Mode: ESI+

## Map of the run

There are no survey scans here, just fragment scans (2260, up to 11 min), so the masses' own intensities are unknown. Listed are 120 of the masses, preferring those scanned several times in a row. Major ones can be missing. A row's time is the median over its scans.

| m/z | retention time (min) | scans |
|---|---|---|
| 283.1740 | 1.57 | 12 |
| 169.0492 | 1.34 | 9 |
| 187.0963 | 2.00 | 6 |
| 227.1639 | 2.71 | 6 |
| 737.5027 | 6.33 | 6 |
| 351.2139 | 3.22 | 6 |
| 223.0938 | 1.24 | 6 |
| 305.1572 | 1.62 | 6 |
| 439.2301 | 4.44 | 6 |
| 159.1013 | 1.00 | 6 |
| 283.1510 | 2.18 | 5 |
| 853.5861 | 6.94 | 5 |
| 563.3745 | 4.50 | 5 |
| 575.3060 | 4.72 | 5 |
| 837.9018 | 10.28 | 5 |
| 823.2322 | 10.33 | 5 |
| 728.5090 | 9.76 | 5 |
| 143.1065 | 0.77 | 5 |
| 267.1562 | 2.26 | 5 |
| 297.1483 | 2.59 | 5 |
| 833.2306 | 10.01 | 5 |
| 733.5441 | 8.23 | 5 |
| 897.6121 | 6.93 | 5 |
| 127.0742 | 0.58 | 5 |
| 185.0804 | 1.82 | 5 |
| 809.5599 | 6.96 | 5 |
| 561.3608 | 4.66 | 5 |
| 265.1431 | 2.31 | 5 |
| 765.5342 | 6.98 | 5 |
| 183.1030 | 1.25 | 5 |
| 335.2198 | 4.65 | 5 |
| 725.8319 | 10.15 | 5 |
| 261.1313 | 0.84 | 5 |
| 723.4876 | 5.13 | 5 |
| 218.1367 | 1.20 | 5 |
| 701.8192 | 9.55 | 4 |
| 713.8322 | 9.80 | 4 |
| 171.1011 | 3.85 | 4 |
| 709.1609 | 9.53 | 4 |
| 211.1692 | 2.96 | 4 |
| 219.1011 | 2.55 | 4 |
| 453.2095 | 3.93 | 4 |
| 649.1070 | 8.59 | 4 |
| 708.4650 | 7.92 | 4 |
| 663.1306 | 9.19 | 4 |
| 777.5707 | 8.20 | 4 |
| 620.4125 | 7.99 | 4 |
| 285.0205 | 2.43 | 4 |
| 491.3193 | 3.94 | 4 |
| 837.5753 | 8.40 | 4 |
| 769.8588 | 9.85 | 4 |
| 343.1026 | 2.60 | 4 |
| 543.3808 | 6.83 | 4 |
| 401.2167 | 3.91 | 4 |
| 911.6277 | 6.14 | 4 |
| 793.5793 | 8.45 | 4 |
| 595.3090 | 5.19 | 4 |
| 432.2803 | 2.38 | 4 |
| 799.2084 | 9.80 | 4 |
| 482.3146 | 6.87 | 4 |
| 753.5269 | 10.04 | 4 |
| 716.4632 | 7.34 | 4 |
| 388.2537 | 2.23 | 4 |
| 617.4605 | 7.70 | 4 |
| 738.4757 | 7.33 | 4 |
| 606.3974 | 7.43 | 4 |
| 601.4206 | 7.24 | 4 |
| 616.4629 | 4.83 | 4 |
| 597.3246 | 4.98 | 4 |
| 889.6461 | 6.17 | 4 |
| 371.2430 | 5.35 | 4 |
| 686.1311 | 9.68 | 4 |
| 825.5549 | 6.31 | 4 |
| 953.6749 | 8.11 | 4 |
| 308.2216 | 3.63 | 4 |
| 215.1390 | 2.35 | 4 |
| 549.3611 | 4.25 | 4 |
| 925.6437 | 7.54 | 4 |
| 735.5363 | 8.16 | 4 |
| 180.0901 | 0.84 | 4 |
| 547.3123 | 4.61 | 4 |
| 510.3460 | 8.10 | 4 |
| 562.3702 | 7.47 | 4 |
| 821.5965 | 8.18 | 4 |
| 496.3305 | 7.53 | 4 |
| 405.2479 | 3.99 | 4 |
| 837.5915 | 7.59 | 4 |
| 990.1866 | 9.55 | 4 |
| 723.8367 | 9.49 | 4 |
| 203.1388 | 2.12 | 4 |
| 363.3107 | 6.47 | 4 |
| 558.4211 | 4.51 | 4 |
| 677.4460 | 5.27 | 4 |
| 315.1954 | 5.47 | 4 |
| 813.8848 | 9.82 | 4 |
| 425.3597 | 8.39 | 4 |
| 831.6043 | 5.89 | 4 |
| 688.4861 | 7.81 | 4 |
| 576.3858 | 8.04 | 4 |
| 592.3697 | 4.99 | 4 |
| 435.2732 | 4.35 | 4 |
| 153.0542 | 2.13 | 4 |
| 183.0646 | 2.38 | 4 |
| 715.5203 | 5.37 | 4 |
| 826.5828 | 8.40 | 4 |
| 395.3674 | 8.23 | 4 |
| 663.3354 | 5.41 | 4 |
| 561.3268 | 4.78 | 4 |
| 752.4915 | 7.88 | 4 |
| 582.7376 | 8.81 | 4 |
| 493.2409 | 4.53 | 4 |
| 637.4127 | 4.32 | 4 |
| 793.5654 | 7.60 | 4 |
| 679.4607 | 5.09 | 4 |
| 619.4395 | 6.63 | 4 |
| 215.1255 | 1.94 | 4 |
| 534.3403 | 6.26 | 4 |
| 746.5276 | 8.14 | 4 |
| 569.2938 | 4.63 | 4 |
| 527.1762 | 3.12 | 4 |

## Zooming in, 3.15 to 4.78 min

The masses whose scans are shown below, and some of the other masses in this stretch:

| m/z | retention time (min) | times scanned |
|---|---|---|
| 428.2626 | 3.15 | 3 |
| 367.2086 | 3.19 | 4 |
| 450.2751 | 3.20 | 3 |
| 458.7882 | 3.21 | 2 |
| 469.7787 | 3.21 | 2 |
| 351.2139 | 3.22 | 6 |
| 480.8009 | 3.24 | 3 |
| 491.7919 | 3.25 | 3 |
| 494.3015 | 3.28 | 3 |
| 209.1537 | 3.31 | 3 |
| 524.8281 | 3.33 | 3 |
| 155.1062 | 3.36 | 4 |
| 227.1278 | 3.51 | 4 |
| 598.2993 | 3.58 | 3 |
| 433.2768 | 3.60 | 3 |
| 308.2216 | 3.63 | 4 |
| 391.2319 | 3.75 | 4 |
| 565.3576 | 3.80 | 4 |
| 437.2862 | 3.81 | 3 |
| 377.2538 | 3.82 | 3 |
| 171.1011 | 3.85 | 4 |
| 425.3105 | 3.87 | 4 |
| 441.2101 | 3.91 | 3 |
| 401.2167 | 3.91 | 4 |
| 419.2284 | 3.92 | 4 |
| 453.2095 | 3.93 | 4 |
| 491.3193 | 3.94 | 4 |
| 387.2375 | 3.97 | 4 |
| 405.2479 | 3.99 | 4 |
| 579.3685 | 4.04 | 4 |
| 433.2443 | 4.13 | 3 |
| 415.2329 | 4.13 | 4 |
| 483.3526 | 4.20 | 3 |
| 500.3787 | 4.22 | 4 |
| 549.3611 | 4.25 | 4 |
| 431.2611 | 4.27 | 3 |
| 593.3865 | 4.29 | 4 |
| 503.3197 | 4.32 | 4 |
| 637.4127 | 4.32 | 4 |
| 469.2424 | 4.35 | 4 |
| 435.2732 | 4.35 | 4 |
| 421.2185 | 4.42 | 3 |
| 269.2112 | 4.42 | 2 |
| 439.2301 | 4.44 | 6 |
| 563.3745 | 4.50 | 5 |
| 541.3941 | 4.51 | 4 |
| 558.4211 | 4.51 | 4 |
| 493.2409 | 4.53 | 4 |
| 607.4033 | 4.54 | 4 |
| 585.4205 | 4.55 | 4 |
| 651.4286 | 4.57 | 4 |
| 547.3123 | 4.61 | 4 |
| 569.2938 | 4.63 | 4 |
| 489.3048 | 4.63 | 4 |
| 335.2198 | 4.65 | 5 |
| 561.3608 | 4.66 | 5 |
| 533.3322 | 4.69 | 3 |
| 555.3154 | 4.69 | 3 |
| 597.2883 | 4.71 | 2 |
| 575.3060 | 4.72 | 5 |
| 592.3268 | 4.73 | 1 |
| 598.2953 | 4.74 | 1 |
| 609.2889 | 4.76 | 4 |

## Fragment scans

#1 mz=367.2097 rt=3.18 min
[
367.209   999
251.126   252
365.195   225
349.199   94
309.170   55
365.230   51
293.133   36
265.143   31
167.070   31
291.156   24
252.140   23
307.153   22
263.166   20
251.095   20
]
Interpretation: Ion formula probably C18H32NaO6+.
Peak assignments:
- 167.070 C9H11O3+
- 251.126 C12H20NaO4+
- 265.143 C15H21O4+
- 291.156 C15H24NaO4+ (C3H8O2 lost)
- 349.199 C18H30NaO5+ (H2O lost)
- 367.209 precursor

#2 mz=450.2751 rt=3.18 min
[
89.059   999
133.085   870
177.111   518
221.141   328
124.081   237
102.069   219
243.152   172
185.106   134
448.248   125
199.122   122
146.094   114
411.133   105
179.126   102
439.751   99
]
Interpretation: Small ions: 89.059 C4H9O2+. Commonly read as 89.059 (polyethylene glycol unit), though other structures fit.

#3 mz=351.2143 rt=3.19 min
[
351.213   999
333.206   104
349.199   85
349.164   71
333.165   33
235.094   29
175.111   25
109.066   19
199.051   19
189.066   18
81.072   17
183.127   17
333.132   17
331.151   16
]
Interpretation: Ion formula probably C18H32NaO5+. This spectrum alone may not be enough to confirm it.

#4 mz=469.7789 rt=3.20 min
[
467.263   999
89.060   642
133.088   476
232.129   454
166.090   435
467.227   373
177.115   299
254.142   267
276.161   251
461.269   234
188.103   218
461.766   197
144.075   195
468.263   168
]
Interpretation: Small ions: 89.060 C4H9O2+. Commonly read as 89.060 (polyethylene glycol unit), though other structures fit.

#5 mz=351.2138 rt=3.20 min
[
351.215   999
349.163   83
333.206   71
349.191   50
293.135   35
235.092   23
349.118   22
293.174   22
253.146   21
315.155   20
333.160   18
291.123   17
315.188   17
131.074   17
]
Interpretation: Ion formula probably C18H32NaO5+. This spectrum alone may not be enough to confirm it.

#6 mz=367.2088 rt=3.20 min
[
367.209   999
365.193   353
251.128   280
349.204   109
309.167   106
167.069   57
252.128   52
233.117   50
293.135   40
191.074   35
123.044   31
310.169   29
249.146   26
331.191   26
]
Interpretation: Ion formula probably C18H32NaO6+.

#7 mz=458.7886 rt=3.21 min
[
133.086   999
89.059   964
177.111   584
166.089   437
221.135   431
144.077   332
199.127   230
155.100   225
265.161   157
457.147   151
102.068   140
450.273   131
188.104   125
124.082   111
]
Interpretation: Small ions: 133.086 C6H13O3+, 89.059 C4H9O2+. Commonly read as 133.086 (polyethylene glycol unit), 89.059 (polyethylene glycol unit), though other structures fit.

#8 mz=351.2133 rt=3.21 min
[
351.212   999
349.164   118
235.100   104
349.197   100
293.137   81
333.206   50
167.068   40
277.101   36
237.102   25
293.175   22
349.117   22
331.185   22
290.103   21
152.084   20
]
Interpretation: Not annotated.

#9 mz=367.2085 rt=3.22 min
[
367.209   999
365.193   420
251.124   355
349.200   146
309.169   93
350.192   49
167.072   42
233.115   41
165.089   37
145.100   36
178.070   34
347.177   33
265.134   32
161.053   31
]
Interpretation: Ion formula probably C18H32NaO6+.

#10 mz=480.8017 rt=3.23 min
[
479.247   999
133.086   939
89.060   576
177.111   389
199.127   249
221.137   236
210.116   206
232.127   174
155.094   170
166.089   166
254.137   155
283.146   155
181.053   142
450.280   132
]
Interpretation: Small ions: 133.086 C6H13O3+. Commonly read as 133.086 (polyethylene glycol unit), though other structures fit.

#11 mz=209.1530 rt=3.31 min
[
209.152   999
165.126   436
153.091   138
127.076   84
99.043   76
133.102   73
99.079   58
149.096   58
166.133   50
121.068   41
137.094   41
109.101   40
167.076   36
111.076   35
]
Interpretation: Ion formula C13H21O2+; adduct and structure open.
Possible structures for C13H20O2 [M+H]+ (probability):
- CC1CC=C2C(C)(C)CC(=O)CC2(C)O1 (0.14)
- CC(C)=CCC1=C(C)C2(CC1)OCCO2 (0.03)
- other (0.83)
Peak assignments:
- 99.043 C5H7O2+
- 109.101 C8H13+
- 127.076 C7H11O2+ (C6H10 lost)
- 149.096 C10H13O+ (C3H8O lost)
- 153.091 C9H13O2+ (C4H8 lost)
- 165.126 C11H17O+ (C2H4O lost)
- 209.152 precursor

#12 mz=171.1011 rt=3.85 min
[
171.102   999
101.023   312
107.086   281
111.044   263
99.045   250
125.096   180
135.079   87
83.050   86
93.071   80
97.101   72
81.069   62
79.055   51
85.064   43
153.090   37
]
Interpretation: Ion formula C9H15O3+; adduct and structure open.
Peak assignments:
- 81.069 C6H9+ (C3H6O3 lost)
- 83.050 C5H7O+ (C4H8O2 lost)
- 85.064 C5H9O+ (C4H6O2 lost)
- 97.101 C7H13+ (C2H2O3 lost)
- 99.045 C5H7O2+ (C4H8O lost)
- 101.023 C4H5O3+ (C5H10 lost)
- 107.086 C8H11+ (CH2O2 + H2O lost)
- 111.044 C6H7O2+ (C3H8O lost)
- 125.096 C8H13O+ (CH2O2 lost)
- 135.079 C9H11O+ (2 H2O lost)
- 153.090 C9H13O2+ (H2O lost)
- 171.102 precursor

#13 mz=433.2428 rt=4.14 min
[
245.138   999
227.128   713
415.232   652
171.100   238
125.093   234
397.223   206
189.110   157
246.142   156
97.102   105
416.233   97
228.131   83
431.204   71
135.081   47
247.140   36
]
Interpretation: Ion formula probably C21H37O9+.
Peak assignments:
- 97.102 C7H13+
- 135.081 C9H11O+
- 171.100 C9H15O3+
- 227.128 C12H19O4+
- 245.138 C12H21O5+
- 415.232 C21H35O8+ (H2O lost)

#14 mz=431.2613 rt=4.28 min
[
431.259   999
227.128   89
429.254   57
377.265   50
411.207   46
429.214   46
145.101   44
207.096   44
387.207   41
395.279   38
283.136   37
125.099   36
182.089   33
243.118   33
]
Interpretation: Ion formula probably C20H40NaO8+.

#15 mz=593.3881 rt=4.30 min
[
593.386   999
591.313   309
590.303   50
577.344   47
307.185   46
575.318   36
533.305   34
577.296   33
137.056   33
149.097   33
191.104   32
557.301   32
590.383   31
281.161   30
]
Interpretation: Unknown.

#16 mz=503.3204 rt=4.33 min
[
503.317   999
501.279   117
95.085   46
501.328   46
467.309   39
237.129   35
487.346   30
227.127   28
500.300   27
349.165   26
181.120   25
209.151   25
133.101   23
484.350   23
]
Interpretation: Small ions: 133.101 C10H13+.

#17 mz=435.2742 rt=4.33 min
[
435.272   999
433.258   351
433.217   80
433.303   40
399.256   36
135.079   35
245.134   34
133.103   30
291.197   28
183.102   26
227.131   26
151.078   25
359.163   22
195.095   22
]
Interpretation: Ion formula probably C25H39O6+. This scan alone may not settle the call.

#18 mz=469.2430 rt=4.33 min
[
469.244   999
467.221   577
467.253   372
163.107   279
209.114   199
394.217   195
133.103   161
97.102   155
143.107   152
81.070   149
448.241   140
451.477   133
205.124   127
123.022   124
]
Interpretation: Small ions: 143.107 C8H15O2+, 97.102 C7H13+, 81.070 C6H9+.

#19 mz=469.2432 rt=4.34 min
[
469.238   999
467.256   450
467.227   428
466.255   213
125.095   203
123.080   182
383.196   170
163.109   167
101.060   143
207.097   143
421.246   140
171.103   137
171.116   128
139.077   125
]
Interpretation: Small ions: 171.116 C13H15+, 101.060 C5H9O2+.

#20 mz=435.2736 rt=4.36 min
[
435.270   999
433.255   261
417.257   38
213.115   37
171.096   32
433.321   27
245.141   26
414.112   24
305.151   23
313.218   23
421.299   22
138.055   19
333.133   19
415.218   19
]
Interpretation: Ion formula probably C23H40NaO6+. This scan alone may not settle the call.

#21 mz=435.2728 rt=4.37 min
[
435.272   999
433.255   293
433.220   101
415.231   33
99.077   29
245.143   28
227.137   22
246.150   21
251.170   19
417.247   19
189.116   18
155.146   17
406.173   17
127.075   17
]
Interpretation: Ion formula probably C23H40NaO6+. This scan alone may not settle the call.

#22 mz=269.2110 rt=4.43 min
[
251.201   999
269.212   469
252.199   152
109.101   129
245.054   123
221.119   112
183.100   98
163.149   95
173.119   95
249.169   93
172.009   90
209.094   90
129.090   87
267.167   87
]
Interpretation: Ion formula C16H29O3+; adduct and structure open.
Possible structures for C16H28O3 [M+H]+ (probability):
- NP45, CC1(C)CCCC2(C)C1CCC(C)(O)C2CC(=O)O (0.21)
- other (0.79)
Peak assignments:
- 109.101 C8H13+
- 129.090 C7H13O2+
- 251.201 C16H27O2+ (H2O lost)
- 269.212 precursor

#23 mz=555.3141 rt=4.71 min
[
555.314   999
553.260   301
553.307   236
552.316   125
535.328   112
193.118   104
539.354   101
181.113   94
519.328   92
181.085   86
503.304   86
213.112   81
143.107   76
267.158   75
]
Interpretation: Ion formula probably C27H48NaO10+. Another ion of the same compound would help confirm this.

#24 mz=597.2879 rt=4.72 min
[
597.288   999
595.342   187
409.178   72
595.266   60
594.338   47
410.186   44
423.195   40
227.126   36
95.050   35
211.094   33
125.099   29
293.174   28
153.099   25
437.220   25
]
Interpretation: Ion formula probably C28H46NaO12+. This scan alone may not settle the call.

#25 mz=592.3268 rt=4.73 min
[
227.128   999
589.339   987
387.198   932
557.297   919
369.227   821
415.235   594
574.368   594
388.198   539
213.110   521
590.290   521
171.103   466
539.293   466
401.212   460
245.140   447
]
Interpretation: No annotation.

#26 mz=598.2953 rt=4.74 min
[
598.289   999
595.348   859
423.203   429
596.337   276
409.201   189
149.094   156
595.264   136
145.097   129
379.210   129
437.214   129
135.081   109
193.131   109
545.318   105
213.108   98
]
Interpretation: Small ions: 145.097 C6H13N2O2+, 135.081 C9H11O+.

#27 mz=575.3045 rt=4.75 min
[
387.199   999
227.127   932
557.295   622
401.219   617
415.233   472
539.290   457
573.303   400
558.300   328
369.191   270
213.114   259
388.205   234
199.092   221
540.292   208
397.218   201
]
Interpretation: Ion formula probably C28H47O12+.
Peak assignments:
- 227.127 C12H19O4+
- 369.191 C19H29O7+
- 387.199 C19H31O8+
- 415.233 C21H35O8+
- 557.295 C28H45O11+ (H2O lost)
- 558.300 C28H46O11+•

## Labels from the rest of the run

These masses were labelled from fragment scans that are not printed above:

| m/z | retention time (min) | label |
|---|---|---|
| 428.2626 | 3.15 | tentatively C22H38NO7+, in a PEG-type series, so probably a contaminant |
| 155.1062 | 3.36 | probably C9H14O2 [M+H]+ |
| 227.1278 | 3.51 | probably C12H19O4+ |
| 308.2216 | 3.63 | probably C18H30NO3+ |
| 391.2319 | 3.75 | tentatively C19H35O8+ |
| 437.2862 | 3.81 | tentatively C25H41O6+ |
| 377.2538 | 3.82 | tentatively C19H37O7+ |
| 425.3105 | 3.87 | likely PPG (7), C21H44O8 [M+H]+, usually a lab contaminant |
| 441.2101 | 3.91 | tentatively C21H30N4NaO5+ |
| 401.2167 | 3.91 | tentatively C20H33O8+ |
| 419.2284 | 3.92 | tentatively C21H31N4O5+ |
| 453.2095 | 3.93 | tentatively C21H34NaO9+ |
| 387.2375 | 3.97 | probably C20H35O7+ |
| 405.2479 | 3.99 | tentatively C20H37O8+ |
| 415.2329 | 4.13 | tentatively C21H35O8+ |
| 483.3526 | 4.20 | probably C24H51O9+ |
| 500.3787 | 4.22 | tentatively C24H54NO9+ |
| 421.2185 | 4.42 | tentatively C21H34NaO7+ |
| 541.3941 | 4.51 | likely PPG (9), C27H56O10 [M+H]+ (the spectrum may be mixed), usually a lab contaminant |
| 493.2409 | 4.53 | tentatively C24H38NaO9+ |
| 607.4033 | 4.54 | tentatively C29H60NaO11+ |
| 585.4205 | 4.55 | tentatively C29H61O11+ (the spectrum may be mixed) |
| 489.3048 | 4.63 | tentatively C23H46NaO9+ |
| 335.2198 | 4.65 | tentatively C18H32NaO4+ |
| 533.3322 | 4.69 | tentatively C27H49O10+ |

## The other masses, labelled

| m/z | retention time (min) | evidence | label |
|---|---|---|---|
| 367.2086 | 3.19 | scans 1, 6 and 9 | tentatively C18H32NaO6+ |
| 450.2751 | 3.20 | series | probably an ethoxylated polymer, one of a series 44.026 Da apart in neutral mass |
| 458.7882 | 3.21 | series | probably an ethoxylated polymer, one of a series 44.026 Da apart in neutral mass |
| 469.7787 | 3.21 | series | probably an ethoxylated polymer, one of a series 44.026 Da apart in neutral mass |
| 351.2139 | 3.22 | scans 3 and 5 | tentatively C18H32NaO5+ |
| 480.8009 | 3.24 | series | probably an ethoxylated polymer, one of a series 44.026 Da apart in neutral mass |
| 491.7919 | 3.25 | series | probably an ethoxylated polymer, one of a series 44.026 Da apart in neutral mass |
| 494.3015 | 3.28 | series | probably an ethoxylated polymer, one of a series 44.026 Da apart in neutral mass |
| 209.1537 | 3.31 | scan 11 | C13H21O2+ |
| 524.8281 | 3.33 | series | probably an ethoxylated polymer, one of a series 44.026 Da apart in neutral mass |
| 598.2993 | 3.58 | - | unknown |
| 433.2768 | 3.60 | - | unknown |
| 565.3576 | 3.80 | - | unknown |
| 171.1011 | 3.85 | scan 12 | C9H15O3+ |
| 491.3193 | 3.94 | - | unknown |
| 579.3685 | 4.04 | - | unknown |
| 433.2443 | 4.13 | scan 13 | tentatively C21H37O9+ |
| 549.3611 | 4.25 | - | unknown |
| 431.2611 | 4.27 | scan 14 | tentatively C20H40NaO8+ |
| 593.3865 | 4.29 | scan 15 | unknown |
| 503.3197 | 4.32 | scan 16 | unknown |
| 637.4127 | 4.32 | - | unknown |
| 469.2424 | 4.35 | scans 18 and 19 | unknown |
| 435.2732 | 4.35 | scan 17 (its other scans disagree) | tentatively C25H39O6+ |
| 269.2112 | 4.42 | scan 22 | C16H29O3+ |
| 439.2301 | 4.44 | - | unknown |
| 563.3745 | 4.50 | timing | probably [M+Na]+ of the molecule that gives 541.3941 (likely PPG (9)), usually a lab contaminant |
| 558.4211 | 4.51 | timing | probably [M+NH4]+ of the molecule that gives 541.3941 (likely PPG (9)), usually a lab contaminant |
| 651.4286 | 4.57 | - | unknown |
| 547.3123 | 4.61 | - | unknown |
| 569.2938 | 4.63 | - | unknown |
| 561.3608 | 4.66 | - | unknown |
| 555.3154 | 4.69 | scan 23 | tentatively C27H48NaO10+ |
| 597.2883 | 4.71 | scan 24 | tentatively C28H46NaO12+ |
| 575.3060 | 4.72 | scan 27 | tentatively C28H47O12+ |
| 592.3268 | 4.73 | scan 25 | unknown |
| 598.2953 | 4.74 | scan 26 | unknown |
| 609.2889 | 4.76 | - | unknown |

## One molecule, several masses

- At 4.51 min, 3 masses probably come from one molecule, likely PPG (9) (C27H56O10), usually a lab contaminant: 541.3941 [M+H]+, 563.3745 [M+Na]+ and 558.4211 [M+NH4]+.